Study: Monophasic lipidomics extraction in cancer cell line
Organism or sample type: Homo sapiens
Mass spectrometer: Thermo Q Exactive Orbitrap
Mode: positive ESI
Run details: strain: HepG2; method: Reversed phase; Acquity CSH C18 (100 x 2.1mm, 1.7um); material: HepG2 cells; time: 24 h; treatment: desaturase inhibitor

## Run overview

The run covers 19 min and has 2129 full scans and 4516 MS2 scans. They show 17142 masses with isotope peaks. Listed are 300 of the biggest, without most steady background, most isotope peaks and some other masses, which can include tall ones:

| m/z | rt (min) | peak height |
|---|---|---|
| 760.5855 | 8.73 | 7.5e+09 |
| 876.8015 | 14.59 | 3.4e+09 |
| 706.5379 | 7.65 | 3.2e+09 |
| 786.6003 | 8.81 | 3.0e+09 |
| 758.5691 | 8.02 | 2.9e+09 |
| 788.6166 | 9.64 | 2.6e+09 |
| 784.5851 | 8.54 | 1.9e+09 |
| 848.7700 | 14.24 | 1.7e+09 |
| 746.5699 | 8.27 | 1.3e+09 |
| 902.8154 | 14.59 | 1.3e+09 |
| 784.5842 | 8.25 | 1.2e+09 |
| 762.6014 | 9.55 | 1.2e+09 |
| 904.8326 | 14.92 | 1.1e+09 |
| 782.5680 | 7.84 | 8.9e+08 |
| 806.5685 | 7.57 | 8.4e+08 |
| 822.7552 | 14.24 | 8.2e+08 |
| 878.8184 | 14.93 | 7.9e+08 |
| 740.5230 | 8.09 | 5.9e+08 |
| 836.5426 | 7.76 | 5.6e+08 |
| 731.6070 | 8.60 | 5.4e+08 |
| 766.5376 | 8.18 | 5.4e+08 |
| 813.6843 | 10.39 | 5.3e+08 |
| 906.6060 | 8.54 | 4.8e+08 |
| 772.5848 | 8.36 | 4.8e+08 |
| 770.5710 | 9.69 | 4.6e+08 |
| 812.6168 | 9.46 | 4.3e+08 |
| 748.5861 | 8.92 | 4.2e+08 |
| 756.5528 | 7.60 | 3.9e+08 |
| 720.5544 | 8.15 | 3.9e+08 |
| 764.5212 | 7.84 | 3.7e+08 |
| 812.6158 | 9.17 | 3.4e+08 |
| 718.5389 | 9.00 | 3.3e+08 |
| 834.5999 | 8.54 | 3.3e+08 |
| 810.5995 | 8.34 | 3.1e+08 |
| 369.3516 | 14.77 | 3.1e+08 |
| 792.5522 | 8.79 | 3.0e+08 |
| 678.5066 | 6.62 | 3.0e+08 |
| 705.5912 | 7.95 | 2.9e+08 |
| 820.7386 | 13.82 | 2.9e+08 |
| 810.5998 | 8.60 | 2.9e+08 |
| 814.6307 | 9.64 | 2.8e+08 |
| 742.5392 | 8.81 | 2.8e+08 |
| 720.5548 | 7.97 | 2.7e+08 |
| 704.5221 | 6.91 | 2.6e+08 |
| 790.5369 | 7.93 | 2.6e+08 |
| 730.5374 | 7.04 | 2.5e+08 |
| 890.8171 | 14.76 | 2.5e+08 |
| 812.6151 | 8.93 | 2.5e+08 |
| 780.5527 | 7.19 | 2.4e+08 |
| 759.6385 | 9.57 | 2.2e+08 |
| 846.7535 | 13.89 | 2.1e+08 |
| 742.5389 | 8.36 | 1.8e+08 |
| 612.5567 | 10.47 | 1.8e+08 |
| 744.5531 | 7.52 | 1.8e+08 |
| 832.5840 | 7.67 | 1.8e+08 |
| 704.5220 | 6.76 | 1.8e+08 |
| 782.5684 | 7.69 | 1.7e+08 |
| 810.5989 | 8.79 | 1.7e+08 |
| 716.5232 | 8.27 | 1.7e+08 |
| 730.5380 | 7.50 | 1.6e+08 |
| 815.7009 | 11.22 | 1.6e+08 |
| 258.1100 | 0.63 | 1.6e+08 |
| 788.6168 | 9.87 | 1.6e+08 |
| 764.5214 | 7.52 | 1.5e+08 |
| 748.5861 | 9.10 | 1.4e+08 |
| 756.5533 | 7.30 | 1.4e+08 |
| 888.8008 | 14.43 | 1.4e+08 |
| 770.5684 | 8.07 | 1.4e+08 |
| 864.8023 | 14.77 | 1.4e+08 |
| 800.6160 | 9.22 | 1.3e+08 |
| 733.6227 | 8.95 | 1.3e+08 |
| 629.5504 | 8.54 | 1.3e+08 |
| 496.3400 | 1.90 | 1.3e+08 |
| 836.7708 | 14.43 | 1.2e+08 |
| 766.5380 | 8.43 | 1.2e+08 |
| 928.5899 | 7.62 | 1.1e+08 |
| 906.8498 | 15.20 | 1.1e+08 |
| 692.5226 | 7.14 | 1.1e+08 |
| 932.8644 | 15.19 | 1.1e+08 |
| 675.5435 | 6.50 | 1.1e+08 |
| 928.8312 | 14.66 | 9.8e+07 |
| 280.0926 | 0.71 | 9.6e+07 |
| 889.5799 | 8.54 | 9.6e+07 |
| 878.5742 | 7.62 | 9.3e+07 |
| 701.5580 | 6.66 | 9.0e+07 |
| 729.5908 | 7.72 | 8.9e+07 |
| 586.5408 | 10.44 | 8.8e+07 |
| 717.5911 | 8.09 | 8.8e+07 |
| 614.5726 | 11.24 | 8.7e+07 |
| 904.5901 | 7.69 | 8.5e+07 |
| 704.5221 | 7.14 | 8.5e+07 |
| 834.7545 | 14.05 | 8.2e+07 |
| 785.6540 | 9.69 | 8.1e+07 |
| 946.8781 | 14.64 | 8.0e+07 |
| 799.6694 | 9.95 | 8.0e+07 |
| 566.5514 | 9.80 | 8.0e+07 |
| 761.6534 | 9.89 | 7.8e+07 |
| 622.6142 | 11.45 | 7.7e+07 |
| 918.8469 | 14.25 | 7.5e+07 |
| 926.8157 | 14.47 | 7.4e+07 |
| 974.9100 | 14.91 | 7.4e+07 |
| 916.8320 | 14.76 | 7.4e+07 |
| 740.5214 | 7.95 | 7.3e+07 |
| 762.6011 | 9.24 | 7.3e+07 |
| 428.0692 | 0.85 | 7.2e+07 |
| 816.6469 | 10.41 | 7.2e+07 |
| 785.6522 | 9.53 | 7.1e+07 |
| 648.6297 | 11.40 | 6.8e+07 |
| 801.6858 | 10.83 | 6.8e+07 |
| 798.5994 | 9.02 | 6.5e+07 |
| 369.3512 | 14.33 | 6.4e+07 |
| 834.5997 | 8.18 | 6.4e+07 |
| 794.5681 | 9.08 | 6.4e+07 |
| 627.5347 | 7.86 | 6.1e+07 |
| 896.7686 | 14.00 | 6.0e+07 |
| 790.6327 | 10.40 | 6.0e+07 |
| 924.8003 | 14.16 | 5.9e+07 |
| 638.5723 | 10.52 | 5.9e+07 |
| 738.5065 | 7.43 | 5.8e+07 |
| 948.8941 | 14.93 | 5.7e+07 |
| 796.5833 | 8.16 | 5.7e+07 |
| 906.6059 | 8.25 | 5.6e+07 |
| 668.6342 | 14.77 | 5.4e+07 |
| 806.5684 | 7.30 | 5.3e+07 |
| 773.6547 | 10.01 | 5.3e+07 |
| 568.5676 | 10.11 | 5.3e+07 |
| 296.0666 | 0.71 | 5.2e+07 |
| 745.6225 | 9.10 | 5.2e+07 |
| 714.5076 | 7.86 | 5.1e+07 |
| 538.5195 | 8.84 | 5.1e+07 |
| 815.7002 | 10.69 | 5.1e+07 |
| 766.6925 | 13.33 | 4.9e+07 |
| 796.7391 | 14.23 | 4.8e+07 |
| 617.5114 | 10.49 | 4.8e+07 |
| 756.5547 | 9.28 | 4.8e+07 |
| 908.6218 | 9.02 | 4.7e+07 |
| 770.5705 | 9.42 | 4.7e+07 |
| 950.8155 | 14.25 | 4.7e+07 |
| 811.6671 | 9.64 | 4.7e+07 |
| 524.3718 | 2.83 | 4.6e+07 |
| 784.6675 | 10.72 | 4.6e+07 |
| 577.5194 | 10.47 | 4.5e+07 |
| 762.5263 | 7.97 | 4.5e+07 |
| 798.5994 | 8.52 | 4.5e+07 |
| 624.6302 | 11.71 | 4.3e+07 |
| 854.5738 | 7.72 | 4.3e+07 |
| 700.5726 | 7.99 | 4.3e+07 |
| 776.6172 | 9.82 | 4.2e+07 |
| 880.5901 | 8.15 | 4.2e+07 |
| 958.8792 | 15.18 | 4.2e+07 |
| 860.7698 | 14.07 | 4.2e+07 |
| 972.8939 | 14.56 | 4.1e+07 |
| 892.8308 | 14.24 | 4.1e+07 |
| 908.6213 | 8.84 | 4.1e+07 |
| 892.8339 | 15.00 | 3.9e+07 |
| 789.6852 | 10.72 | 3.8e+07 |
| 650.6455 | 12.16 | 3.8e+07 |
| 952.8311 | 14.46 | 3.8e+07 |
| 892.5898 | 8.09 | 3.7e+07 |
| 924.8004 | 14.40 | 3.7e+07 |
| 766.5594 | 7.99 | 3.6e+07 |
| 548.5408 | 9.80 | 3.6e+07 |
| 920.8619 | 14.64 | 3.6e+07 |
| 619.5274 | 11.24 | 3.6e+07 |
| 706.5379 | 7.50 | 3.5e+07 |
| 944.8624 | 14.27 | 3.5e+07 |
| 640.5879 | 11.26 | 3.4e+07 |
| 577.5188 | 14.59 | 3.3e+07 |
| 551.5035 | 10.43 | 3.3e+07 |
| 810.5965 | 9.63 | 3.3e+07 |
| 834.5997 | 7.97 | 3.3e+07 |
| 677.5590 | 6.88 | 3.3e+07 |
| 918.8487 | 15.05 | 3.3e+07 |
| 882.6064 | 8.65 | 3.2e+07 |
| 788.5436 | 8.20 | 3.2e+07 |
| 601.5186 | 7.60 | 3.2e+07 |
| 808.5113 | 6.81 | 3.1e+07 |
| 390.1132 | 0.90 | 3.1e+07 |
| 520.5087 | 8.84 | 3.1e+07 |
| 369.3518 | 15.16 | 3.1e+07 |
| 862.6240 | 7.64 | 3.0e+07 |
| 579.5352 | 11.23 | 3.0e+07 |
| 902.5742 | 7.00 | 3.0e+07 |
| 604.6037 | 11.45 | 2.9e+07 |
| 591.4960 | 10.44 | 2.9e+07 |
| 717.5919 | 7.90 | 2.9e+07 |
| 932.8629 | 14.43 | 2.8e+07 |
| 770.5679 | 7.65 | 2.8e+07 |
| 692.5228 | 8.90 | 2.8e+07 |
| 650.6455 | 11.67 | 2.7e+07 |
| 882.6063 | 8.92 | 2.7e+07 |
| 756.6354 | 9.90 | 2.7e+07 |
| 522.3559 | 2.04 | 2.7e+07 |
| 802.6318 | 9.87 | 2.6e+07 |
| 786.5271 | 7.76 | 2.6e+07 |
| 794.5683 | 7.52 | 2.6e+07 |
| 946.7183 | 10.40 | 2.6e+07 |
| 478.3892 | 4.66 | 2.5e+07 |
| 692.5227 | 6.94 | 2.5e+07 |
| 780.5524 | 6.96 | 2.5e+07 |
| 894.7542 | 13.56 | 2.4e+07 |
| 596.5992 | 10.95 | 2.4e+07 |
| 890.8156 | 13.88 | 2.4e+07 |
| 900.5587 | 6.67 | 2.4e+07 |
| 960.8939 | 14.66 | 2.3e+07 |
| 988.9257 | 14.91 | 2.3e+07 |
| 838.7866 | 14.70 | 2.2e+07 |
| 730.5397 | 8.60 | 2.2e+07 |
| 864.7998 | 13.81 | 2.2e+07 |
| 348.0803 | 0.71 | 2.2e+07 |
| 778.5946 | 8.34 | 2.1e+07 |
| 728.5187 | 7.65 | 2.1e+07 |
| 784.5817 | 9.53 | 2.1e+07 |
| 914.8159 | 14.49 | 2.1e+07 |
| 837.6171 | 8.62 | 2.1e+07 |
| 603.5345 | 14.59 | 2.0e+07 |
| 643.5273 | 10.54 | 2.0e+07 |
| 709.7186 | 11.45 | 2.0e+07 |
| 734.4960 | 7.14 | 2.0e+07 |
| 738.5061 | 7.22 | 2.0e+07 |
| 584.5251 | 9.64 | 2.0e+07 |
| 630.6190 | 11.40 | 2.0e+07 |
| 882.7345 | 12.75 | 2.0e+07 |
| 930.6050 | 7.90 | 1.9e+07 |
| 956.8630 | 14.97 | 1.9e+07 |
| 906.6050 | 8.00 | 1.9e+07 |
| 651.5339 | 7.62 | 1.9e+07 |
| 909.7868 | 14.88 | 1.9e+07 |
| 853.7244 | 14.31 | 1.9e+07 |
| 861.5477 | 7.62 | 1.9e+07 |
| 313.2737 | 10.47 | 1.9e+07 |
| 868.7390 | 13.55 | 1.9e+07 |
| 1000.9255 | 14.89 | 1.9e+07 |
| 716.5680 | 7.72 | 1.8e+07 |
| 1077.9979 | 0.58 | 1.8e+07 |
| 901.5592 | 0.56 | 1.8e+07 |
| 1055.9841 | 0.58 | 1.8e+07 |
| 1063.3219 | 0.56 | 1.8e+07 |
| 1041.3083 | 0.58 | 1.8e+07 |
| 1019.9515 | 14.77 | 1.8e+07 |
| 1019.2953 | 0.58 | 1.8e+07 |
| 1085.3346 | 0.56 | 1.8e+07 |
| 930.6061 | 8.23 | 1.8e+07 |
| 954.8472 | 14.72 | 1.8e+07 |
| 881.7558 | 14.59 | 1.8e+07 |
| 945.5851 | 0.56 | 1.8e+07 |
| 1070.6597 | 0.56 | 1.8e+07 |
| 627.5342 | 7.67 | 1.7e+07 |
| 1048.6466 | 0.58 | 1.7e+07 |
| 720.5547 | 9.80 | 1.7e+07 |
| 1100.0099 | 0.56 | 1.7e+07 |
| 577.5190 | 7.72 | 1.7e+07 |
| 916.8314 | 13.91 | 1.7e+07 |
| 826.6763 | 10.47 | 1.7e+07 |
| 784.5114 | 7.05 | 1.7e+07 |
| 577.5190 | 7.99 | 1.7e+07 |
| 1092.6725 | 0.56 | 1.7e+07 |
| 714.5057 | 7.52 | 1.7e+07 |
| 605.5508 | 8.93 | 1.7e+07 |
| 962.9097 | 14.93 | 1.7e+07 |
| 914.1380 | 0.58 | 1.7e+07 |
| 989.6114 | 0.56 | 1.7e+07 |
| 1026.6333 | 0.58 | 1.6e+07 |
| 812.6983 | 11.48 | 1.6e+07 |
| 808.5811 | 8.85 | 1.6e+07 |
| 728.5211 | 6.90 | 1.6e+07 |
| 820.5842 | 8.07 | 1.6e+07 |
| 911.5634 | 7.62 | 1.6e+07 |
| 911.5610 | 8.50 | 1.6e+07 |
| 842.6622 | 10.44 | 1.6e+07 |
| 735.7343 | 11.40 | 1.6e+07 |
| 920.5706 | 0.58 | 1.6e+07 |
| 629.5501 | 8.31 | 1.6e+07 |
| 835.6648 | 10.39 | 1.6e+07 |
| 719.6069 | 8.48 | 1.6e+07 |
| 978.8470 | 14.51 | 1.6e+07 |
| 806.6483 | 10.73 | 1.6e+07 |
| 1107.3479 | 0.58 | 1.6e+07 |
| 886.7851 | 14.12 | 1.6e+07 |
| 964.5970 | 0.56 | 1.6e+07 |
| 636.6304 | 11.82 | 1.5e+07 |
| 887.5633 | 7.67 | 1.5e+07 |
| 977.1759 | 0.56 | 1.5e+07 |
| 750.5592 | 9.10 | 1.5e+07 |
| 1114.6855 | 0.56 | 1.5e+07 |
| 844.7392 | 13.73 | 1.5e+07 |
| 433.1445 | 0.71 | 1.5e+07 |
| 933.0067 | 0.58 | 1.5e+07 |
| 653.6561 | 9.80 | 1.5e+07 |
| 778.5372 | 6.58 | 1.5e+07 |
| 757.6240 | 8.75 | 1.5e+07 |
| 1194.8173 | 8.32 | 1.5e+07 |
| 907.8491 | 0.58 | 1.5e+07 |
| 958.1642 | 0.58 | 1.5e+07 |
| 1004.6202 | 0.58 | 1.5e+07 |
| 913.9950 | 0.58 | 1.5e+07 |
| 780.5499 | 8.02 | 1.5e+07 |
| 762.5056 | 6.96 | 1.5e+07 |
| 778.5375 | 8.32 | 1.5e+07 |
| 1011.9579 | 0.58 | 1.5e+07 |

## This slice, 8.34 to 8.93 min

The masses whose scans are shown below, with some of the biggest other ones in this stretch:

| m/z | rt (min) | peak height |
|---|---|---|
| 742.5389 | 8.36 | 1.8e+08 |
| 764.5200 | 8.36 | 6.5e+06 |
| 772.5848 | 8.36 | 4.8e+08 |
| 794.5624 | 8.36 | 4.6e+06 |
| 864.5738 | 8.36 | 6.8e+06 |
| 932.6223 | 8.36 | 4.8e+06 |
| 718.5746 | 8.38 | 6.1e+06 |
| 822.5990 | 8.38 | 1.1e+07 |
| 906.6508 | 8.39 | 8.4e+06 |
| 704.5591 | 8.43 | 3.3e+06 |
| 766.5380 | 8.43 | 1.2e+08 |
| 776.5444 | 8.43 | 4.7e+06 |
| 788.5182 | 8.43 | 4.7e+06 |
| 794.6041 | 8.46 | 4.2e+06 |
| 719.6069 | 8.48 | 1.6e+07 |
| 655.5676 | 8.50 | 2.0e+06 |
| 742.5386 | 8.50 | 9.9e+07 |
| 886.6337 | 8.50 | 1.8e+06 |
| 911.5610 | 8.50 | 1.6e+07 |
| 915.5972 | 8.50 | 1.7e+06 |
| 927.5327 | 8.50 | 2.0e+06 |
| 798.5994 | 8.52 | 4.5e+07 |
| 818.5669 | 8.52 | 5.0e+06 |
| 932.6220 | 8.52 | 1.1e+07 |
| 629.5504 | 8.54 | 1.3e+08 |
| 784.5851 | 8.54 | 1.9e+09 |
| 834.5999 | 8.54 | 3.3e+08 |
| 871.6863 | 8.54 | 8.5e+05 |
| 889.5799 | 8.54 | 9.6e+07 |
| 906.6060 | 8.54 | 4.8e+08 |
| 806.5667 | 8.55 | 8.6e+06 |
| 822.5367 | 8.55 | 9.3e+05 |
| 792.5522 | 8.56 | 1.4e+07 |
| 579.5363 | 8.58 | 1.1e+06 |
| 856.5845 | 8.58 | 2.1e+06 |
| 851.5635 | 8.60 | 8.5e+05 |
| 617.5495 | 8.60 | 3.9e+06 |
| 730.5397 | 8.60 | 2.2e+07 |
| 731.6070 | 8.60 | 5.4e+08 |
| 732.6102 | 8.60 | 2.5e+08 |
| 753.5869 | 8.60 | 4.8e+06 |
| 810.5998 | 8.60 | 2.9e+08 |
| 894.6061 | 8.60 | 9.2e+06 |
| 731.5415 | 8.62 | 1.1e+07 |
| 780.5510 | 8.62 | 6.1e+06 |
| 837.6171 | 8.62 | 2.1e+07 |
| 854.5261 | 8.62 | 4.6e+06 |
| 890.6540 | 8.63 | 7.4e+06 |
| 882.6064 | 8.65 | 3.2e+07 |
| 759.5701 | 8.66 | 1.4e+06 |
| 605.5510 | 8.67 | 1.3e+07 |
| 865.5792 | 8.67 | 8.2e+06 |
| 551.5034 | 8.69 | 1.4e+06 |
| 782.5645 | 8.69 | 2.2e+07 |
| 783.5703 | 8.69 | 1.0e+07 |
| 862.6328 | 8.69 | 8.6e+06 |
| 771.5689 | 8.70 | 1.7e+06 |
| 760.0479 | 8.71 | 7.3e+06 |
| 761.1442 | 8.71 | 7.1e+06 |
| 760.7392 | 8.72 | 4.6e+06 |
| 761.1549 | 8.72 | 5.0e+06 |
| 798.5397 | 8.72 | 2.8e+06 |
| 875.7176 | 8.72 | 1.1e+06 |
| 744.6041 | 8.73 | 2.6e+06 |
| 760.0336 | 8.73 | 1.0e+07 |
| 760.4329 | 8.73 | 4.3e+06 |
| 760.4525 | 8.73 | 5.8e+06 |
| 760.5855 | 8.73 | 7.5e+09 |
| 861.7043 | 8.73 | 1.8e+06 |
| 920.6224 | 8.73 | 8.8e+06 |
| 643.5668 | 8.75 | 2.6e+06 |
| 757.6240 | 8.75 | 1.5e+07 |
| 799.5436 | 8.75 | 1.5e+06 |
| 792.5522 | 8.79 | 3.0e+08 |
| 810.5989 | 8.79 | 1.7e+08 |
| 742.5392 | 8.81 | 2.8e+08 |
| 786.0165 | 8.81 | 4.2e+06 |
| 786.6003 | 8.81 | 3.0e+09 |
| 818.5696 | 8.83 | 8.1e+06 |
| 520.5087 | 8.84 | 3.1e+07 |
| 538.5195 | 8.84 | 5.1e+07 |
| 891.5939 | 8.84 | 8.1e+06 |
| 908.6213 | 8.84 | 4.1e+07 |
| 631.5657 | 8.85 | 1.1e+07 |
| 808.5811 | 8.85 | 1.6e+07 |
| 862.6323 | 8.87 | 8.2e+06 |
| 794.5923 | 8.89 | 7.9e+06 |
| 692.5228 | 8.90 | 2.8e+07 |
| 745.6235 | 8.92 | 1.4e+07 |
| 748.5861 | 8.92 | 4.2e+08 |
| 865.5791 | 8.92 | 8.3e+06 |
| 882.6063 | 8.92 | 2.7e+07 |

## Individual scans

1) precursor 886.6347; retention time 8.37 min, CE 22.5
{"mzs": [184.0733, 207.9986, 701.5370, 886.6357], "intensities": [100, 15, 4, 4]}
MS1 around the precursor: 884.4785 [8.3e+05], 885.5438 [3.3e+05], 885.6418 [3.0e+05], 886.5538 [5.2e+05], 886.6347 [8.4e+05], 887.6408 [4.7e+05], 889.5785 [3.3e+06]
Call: PC 44:8, C52H88NO8P, [M+H]+; phosphatidylcholine by its class-specific fragments.
Fragment ions: m/z 184.0733 C5H15NO4P+; m/z 886.6357 C52H89NO8P+ precursor

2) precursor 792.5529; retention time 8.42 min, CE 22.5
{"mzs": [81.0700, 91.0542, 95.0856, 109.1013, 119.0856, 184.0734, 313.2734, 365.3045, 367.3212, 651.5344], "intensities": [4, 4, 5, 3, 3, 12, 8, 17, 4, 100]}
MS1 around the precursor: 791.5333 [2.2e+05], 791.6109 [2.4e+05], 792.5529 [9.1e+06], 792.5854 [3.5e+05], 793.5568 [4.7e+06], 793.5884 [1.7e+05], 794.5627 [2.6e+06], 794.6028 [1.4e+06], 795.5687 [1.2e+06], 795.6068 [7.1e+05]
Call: The ion is C45H79NO8P+. (p = 1.00).
Fragment ions: m/z 95.0856 C7H11+; m/z 184.0734 C5H15NO4P+; m/z 313.2734 C19H37O3+; m/z 365.3045 C23H41O3+; m/z 651.5344 C43H71O4+

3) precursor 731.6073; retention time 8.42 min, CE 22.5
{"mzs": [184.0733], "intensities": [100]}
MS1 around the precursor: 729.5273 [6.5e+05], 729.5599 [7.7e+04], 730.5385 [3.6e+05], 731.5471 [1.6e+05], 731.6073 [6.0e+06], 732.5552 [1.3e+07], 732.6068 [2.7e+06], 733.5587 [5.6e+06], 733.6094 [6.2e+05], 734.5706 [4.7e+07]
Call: The ion is C41H84N2O6P+. (p = 1.00).
Fragment ions: m/z 184.0733 C5H15NO4P+

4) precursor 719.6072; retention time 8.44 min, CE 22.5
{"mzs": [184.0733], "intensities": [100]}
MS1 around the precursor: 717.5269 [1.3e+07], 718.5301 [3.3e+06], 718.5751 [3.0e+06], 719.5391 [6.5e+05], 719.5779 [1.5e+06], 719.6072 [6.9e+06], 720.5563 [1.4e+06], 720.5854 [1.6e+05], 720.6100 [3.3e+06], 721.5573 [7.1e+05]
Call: C40H84N2O6P+; most likely C40H83N2O6P as [M+H]+. No structure assigned. (p = 0.89). Likely class: Sphingolipids.
Fragment ions: m/z 184.0733 C5H15NO4P+

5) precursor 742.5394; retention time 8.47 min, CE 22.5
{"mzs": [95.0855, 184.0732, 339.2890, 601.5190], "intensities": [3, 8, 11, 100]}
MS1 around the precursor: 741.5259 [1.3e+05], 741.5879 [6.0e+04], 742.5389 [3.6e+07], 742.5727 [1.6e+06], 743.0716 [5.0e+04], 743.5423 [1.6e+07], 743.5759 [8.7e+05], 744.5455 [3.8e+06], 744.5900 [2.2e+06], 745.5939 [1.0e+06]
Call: The ion is C41H77NO8P+. (p = 1.00). Likely class: Glycerophospholipids.
Fragment ions: m/z 184.0732 C5H15NO4P+; m/z 339.2890 C21H39O3+; m/z 601.5190 C39H69O4+

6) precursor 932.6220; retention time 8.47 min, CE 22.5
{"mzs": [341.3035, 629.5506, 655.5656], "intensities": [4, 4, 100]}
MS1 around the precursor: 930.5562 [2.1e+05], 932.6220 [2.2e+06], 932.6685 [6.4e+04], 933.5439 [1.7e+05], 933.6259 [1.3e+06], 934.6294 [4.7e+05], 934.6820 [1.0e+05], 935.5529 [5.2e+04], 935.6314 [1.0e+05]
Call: PI 40:4, C49H87O13P, [M+NH4]+; phosphatidylinositol by its class-specific fragments. Sum composition; the individual chains are not resolved.
Fragment ions: m/z 341.3035 C21H41O3+; m/z 655.5656 C43H75O4+

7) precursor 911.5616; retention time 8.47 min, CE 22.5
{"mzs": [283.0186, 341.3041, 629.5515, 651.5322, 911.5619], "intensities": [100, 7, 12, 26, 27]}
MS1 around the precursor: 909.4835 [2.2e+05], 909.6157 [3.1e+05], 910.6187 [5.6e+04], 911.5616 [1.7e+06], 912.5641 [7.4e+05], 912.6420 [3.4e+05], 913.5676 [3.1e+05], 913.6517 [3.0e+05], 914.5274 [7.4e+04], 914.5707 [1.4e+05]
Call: [M+Na]+ of PI 38:3, C47H85O13P. (p = 0.96).
Fragment ions: m/z 283.0186 C6H13NaO9P+; m/z 341.3041 C21H41O3+; m/z 911.5619 C47H85NaO13P+ precursor

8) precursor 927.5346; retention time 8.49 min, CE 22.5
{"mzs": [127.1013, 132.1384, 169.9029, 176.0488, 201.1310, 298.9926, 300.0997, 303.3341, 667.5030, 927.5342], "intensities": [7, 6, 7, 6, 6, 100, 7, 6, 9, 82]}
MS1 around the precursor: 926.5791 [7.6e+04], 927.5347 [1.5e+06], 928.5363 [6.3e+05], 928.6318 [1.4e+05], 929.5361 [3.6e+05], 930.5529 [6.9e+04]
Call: Elutes with scan 7, and the two masses fit one molecule, C47H85O13P, as [M+Na]+ there and [M+K]+ here. [M+K]+ of PI 38:3, C47H85O13P. This ion alone may not settle the call. (p = 0.92).
Fragment ions: m/z 298.9926 C6H13KO9P+; m/z 927.5342 C47H85KO13P+ precursor

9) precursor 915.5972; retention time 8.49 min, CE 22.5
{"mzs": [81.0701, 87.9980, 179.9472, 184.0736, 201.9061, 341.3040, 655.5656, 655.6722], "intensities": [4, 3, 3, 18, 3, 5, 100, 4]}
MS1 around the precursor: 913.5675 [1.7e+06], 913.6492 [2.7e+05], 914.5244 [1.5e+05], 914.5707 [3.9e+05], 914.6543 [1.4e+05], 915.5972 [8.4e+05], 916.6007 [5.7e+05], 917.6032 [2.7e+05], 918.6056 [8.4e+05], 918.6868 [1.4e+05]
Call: Comes out with scan 6, and together they fit one molecule, C49H87O13P, as [M+NH4]+ there and [M+H]+ here. Tentatively the lipid PI 40:4 (C49H87O13P, [M+H]+). This ion alone may not settle the call. (p = 0.51).
Fragment ions: m/z 81.0701 C6H9+; m/z 341.3040 C21H41O3+; m/z 655.5656 C43H75O4+

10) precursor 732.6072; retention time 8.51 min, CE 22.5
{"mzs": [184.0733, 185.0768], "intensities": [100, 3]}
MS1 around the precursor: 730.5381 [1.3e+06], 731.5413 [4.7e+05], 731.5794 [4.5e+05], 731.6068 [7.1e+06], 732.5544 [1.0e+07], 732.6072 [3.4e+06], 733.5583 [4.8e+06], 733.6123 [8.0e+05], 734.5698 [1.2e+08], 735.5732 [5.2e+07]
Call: The ion is C41H84N2O6P+. (p = 0.98) Likely class: Sphingolipids. The selected precursor is its M+1 isotope peak. The spectrum may be mixed.

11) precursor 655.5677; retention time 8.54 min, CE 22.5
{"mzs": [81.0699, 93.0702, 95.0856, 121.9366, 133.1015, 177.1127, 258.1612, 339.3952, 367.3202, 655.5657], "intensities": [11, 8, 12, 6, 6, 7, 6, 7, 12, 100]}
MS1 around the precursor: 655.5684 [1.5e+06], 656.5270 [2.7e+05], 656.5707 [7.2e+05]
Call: Comes out with scan 6, whose fragments include this mass, so it may be a piece formed before the scan. Without that clue: Ion formula probably C43H75O4+.
Fragment ions: m/z 81.0699 C6H9+; m/z 93.0702 C7H9+; m/z 95.0856 C7H11+; m/z 133.1015 C10H13+; m/z 258.1612 C17H22O2+•; m/z 367.3202 C23H43O3+; m/z 655.5657 C43H75O4+ precursor

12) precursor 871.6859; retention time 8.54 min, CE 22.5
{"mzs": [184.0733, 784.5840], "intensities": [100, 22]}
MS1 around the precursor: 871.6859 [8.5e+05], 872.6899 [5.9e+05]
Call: Ion formula probably C49H96N2O8P+.
Fragment ions: m/z 184.0733 C5H15NO4P+; m/z 784.5840 C44H83NO8P+ (C5H13N lost)

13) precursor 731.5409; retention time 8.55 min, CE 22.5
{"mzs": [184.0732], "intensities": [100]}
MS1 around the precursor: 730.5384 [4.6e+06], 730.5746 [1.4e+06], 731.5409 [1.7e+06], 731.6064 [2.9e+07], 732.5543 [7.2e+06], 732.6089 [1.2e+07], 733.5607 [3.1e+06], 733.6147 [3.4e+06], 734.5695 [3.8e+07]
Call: Ion formula probably C40H77NO8P+. The spectrum may be mixed.

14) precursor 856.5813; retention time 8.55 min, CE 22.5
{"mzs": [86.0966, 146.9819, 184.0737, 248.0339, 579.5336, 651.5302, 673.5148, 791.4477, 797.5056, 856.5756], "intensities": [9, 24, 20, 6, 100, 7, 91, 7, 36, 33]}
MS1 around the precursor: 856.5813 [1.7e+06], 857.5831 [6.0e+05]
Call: Probably PC 40:6, C48H84NO8P, as [M+Na]+. This ion alone may not settle the call. (p = 0.81).
Fragment ions: m/z 86.0966 C5H12N+; m/z 146.9819 C2H5NaO4P+; m/z 797.5056 C45H75NaO8P+ (C3H9N lost); m/z 856.5756 C48H84NNaO8P+ precursor

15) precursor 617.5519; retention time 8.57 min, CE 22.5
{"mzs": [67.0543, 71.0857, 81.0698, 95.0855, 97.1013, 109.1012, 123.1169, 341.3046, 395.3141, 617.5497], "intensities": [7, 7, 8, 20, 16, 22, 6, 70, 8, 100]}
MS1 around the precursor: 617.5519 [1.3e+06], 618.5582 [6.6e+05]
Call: Candidate ion formulas, none certain: C40H73O4+ 0.76. Top candidate: [M+H]+ of C40H72O4. Under C40H73O4+: assigned ions: 395.3141 C24H43O4+, 341.3046 C21H41O3+, 123.1169 C9H15+, 109.1012 C8H13+, 97.1013 C7H13+, 95.0855 C7H11+, 81.0698 C6H9+, 71.0857 C5H11+, 67.0543 C5H7+.

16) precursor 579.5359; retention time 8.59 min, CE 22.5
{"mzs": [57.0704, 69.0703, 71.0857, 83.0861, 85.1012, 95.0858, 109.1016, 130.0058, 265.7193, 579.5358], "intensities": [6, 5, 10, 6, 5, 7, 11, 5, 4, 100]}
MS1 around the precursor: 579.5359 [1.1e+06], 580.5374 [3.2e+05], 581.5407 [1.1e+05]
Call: Ion formula probably C37H71O4+. (p = 0.61).
Fragment ions: m/z 57.0704 C4H9+; m/z 69.0703 C5H9+; m/z 71.0857 C5H11+; m/z 83.0861 C6H11+; m/z 85.1012 C6H13+; m/z 95.0858 C7H11+; m/z 109.1016 C8H13+; m/z 579.5358 C37H71O4+ precursor

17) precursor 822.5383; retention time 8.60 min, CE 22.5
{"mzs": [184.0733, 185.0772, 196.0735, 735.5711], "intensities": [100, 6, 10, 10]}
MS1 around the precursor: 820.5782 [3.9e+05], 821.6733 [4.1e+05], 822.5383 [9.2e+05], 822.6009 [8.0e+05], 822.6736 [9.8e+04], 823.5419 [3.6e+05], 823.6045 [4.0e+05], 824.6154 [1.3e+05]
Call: Tentatively the lipid PC 36:3 (C44H82NO8P, [M+K]+). This ion alone may not settle the call. (p = 0.60).
Fragment ions: m/z 735.5711 C44H80O6P+ (H2KNO2 lost)

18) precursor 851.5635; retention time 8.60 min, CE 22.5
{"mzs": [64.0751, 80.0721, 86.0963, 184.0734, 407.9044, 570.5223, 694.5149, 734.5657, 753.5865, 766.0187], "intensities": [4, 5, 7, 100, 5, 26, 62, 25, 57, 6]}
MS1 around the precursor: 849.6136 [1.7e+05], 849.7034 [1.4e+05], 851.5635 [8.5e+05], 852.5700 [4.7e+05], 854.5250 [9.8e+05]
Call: Losses from the precursor: H3PO4 to 753.5865. Fragments with one fitting formula: 86.0963 C5H12N+.

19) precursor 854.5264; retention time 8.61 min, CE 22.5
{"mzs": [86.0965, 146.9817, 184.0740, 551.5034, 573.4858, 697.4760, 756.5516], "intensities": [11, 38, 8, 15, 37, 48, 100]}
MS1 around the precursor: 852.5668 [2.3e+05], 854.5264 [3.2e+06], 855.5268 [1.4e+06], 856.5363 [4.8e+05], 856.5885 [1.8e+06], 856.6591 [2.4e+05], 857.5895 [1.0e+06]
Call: Losses from the precursor: H3PO4 to 756.5516. Fragments with one fitting formula: 86.0965 C5H12N+.

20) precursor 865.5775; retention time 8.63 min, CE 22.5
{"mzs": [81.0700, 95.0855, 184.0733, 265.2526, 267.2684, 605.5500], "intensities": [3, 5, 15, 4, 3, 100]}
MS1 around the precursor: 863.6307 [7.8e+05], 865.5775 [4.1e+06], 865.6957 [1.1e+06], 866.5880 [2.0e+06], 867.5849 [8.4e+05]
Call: C45H86O13P+; most likely C45H85O13P as [M+H]+. No structure assigned. (p = 0.90). Likely class: Glycerophospholipids.
Fragment ions: m/z 95.0855 C7H11+; m/z 605.5500 C39H73O4+

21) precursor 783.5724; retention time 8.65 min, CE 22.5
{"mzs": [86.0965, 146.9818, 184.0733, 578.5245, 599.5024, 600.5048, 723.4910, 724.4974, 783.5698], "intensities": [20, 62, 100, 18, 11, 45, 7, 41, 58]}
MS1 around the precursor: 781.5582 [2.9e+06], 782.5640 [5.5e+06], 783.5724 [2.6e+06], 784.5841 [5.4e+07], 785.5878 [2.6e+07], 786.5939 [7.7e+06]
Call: Ion formula probably C42H82NNaO8P+. (p = 0.78) Likely class: Glycerophospholipids. The selected precursor is its M+1 isotope peak.

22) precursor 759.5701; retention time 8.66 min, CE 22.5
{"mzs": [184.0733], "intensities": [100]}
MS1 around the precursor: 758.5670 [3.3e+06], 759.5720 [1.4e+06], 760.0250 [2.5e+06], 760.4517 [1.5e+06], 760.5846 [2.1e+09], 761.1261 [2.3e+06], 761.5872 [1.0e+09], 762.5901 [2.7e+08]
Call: Ion formula probably C41H80N2O8P+. This ion alone may not settle the call. (p = 0.67) The spectrum may be mixed.
Fragment ions: m/z 184.0733 C5H15NO4P+

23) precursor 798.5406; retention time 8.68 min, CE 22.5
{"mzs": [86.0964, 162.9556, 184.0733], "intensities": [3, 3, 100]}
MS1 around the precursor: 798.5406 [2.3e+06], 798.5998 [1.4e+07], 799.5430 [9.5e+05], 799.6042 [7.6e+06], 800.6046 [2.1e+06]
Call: C42H82KNO8P+; most likely C42H82NO8P as [M+K]+. No structure assigned. (p = 0.87) Likely class: Glycerophospholipids. The spectrum may be mixed.

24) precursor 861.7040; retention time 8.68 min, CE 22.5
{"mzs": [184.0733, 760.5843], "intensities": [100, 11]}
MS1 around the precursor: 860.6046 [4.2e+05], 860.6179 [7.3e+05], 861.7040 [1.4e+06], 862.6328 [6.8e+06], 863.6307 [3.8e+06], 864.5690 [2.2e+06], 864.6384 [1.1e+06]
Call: C48H98N2O8P+; most likely C48H94NO8P as [M+NH4]+. No structure assigned. (p = 0.76).
Fragment ions: m/z 184.0733 C5H15NO4P+; m/z 760.5843 C42H83NO8P+

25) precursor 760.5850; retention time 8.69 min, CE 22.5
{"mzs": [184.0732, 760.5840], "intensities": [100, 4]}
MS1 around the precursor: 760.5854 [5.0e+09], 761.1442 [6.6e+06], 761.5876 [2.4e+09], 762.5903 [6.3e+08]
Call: Comes out with scan 23, and the two masses fit one molecule, C42H82NO8P, as [M+K]+ there and [M+H]+ here. The ion is then C42H83NO8P+.
Fragment ions: m/z 184.0732 C5H15NO4P+; m/z 760.5840 C42H83NO8P+ precursor

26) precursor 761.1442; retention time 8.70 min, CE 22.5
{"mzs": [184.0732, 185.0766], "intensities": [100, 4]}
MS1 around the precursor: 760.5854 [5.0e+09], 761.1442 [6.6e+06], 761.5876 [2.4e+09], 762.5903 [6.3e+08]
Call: Reads as multiply charged ion. This ion alone may not settle the call. (p = 0.90) The spectrum may be mixed.

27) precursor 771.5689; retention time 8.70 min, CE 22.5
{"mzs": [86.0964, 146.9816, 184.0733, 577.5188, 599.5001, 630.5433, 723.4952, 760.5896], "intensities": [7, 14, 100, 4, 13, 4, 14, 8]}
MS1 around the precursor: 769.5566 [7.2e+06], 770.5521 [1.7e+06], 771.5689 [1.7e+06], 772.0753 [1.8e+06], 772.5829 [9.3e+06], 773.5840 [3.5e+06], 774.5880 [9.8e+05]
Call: C42H80N2O8P+; most likely C42H76NO8P as [M+NH4]+. No structure assigned. This scan alone may not settle the call. (p = 0.70) The spectrum may be mixed.
Fragment ions: m/z 86.0964 C5H12N+; m/z 184.0733 C5H15NO4P+; m/z 630.5433 C40H72NO4+

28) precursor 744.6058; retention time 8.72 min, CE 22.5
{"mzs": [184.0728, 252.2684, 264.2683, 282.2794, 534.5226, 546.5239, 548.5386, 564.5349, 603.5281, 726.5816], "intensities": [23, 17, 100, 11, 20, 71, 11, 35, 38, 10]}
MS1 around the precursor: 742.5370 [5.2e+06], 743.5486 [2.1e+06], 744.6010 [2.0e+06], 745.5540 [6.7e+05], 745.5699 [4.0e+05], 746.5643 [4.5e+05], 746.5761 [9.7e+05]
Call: Candidate ion formulas, none certain: C46H83NO4P+ 0.11.

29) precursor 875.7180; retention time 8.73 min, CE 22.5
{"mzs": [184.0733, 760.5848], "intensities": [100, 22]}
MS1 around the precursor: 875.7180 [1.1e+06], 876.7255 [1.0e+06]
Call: Tentatively the lipid PC 41:1 (C49H96NO8P, [M+NH4]+). (p = 0.59).
Fragment ions: m/z 184.0733 C5H15NO4P+; m/z 760.5848 C42H83NO8P+

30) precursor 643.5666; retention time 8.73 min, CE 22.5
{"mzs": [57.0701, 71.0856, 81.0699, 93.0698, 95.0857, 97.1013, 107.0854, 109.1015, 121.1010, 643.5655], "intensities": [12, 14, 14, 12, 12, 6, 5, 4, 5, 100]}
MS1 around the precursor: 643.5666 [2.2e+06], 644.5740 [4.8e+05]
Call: Candidate ion formulas, none certain: C42H75O4+ 0.89. Top candidate: [M+H]+ of C42H74O4. Under C42H75O4+: assigned ions: 121.1010 C9H13+, 109.1015 C8H13+, 107.0854 C8H11+, 97.1013 C7H13+, 95.0857 C7H11+, 93.0698 C7H9+, 81.0699 C6H9+, 71.0856 C5H11+, 57.0701 C4H9+.

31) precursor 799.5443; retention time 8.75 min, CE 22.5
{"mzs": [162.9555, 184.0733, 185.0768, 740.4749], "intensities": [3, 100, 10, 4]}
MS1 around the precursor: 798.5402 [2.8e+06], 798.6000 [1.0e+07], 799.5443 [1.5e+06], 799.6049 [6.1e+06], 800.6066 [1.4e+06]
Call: Tentatively the lipid PC O-34:2;O (C42H82NO8P, [M+K]+). The selected precursor is its M+1 isotope peak. (p = 0.54) The spectrum may be mixed.

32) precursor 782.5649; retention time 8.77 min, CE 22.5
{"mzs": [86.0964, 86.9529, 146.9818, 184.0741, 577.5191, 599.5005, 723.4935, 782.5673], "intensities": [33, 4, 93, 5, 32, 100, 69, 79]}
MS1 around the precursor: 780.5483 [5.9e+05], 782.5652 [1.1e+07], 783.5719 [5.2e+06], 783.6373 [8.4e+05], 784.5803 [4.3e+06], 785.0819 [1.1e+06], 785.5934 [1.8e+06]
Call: Elutes with scan 23, and together they fit one molecule, C42H82NO8P, as [M+K]+ there and [M+Na]+ here. Probably PC 34:1, C42H82NO8P, as [M+Na]+. (p = 0.79).
Fragment ions: m/z 86.0964 C5H12N+; m/z 146.9818 C2H5NaO4P+; m/z 723.4935 C39H73NaO8P+ (C3H9N lost); m/z 782.5673 C42H82NNaO8P+ precursor

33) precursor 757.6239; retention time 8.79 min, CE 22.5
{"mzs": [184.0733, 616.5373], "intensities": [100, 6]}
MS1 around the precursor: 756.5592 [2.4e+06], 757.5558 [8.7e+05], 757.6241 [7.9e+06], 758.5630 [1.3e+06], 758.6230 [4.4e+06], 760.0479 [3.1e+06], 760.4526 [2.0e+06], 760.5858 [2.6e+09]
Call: C43H86N2O6P+; most likely C43H85N2O6P as [M+H]+. No structure assigned. (p = 0.89).
Fragment ions: m/z 184.0733 C5H15NO4P+

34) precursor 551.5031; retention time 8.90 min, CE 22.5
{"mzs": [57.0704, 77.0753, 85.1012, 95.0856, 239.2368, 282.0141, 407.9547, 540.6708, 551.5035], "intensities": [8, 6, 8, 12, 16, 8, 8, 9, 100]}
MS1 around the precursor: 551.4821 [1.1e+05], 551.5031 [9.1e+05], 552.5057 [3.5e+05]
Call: Ion formula probably C35H67O4+. (p = 0.79).
Fragment ions: m/z 57.0704 C4H9+; m/z 85.1012 C6H13+; m/z 95.0856 C7H11+; m/z 239.2368 C16H31O+; m/z 551.5035 C35H67O4+ precursor

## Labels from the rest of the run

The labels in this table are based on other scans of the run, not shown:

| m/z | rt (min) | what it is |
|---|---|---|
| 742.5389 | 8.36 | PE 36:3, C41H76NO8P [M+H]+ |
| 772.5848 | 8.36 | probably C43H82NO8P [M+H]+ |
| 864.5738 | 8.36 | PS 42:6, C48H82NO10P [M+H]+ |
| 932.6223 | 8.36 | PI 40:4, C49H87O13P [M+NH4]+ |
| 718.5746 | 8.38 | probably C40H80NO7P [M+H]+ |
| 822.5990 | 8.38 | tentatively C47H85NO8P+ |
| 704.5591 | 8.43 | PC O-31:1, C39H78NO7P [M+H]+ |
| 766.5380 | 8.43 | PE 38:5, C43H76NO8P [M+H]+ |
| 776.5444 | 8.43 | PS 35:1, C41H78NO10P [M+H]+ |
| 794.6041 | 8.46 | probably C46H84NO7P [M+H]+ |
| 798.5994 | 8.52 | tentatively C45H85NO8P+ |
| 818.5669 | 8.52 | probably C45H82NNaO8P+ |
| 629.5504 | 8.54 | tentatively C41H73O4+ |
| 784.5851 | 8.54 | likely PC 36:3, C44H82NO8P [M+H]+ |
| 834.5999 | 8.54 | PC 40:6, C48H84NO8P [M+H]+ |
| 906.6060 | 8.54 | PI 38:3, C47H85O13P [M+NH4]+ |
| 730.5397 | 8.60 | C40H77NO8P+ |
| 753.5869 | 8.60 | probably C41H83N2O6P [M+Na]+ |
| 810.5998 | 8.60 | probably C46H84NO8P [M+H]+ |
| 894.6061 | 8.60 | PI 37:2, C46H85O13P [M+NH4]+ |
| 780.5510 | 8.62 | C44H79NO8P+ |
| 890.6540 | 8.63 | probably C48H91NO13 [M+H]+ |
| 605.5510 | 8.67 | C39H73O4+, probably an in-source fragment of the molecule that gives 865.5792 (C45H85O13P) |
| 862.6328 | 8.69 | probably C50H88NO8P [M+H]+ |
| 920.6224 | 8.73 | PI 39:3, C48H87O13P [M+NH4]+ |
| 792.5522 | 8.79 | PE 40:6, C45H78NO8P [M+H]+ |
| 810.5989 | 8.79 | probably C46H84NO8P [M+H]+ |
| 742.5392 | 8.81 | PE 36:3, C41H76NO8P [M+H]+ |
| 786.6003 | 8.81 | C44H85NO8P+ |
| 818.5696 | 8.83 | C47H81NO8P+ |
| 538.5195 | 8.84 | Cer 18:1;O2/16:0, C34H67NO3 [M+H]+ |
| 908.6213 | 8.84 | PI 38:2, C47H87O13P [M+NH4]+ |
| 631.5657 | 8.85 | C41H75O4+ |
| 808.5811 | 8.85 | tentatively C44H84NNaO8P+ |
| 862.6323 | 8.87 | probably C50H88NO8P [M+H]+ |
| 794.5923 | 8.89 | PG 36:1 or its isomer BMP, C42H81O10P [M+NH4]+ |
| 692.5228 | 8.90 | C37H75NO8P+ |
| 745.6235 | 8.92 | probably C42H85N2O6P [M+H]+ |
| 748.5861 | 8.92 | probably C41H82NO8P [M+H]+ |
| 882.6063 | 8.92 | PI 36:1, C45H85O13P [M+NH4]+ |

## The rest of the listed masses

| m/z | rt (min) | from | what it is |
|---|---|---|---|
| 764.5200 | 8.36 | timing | probably [M+Na]+ of the molecule that gives 742.5389 (PE 36:3) |
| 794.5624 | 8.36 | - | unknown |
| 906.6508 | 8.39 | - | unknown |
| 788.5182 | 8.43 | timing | probably [M+Na]+ of the molecule that gives 766.5380 (PE 38:5) |
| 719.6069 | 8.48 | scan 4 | probably C40H83N2O6P [M+H]+ |
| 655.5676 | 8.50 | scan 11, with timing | C43H75O4+, probably an in-source fragment of the molecule that gives 932.6220 (PI 40:4) |
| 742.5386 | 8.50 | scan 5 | C41H77NO8P+ |
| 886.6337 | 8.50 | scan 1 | PC 44:8, C52H88NO8P [M+H]+ |
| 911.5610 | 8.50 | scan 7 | PI 38:3, C47H85O13P [M+Na]+ |
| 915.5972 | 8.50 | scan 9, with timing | probably [M+H]+ of the molecule that gives 932.6220 (PI 40:4) |
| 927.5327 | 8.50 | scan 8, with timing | probably [M+K]+ of the molecule that gives 911.5610 (PI 38:3) |
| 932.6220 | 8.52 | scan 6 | PI 40:4, C49H87O13P [M+NH4]+ |
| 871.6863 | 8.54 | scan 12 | tentatively C49H96N2O8P+ |
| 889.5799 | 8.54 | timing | probably [M+H]+ of the molecule that gives 906.6060 (PI 38:3) |
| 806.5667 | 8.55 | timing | probably [M+Na]+ of the molecule that gives 784.5851 (likely PC 36:3) |
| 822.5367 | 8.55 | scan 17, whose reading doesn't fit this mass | unknown |
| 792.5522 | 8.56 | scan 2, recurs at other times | C45H79NO8P+ (perhaps background, or a peak's tail) |
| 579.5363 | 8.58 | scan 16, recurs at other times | tentatively C37H71O4+ (perhaps background, or a peak's tail) |
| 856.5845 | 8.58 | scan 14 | likely PC 40:6, C48H84NO8P [M+Na]+ |
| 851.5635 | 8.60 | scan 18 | unknown |
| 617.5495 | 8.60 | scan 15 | unknown |
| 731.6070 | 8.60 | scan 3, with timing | probably [M+H]+ of the molecule that gives 753.5869 (C41H83N2O6P) |
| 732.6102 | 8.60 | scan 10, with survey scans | probably an isotope peak of 731.6070 |
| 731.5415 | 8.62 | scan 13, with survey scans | probably an isotope peak of 730.5397 |
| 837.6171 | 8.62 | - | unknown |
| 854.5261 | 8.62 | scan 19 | unknown |
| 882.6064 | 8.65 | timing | probably [M+NH4]+ of the molecule that gives 865.5792 (C45H85O13P) |
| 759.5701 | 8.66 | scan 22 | tentatively C41H80N2O8P+ (the spectrum may be mixed) |
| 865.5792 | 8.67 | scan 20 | probably C45H85O13P [M+H]+ |
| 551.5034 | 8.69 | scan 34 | tentatively C35H67O4+ |
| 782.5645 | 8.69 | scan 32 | likely PC 34:1, C42H82NO8P [M+Na]+ |
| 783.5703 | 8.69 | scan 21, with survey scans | probably an isotope peak of 782.5645 |
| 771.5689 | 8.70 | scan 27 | probably C42H76NO8P [M+NH4]+ (the spectrum may be mixed) |
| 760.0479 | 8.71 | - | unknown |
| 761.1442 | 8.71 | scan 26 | probably a multiply charged ion |
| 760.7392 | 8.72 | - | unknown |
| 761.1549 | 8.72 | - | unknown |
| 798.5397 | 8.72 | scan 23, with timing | probably [M+K]+ of the molecule that gives 782.5645 (likely PC 34:1) |
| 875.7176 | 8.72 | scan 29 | tentatively PC 41:1, C49H96NO8P [M+NH4]+ |
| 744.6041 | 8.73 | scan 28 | unknown |
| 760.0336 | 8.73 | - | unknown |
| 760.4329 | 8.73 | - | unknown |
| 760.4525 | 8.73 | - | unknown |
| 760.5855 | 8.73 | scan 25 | probably C42H82NO8P [M+H]+ |
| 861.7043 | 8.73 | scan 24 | probably C48H94NO8P [M+NH4]+ |
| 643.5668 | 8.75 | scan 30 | unknown |
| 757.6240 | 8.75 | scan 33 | probably C43H85N2O6P [M+H]+ |
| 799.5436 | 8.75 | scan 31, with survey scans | probably an isotope peak of 798.5397 |
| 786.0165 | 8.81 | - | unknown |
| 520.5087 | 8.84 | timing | probably [M+H-H2O]+ of the molecule that gives 538.5195 (Cer 18:1;O2/16:0) |
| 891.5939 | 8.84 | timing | probably [M+H]+ of the molecule that gives 908.6213 (PI 38:2) |
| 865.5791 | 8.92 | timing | probably [M+H]+ of the molecule that gives 882.6063 (PI 36:1) |

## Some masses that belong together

- At 8.36 min, 2 masses probably come from one molecule, PE 36:3 (C41H76NO8P): 742.5389 [M+H]+ and 764.5200 [M+Na]+.
- At 8.43 min, 2 masses probably come from one molecule, PE 38:5 (C43H76NO8P): 766.5380 [M+H]+ and 788.5182 [M+Na]+.
- At 8.50 min, 2 masses probably come from one molecule, PI 38:3 (C47H85O13P): 911.5610 [M+Na]+ and 927.5327 [M+K]+.
- At 8.52 min, 3 masses probably come from one molecule, PI 40:4 (C49H87O13P): 932.6220 [M+NH4]+, 915.5972 [M+H]+ and 655.5676 fragment.
- At 8.54 min, 2 masses probably come from one molecule, likely PC 36:3 (C44H82NO8P): 784.5851 [M+H]+ and 806.5667 [M+Na]+.
- At 8.54 min, 2 masses probably come from one molecule, PI 38:3 (C47H85O13P): 906.6060 [M+NH4]+ and 889.5799 [M+H]+.
- At 8.60 min, 2 masses probably come from one molecule, C41H83N2O6P: 753.5869 [M+Na]+ and 731.6070 [M+H]+.
- At 8.67 min, 3 masses probably come from one molecule, C45H85O13P: 865.5792 [M+H]+, 882.6064 [M+NH4]+ and 605.5510 fragment.
- At 8.69 min, 2 masses probably come from one molecule, likely PC 34:1 (C42H82NO8P): 782.5645 [M+Na]+ and 798.5397 [M+K]+.
- At 8.84 min, 2 masses probably come from one molecule, Cer 18:1;O2/16:0 (C34H67NO3): 538.5195 [M+H]+ and 520.5087 [M+H-H2O]+.
- At 8.84 min, 2 masses probably come from one molecule, PI 38:2 (C47H87O13P): 908.6213 [M+NH4]+ and 891.5939 [M+H]+.
- At 8.92 min, 2 masses probably come from one molecule, PI 36:1 (C45H85O13P): 882.6063 [M+NH4]+ and 865.5791 [M+H]+.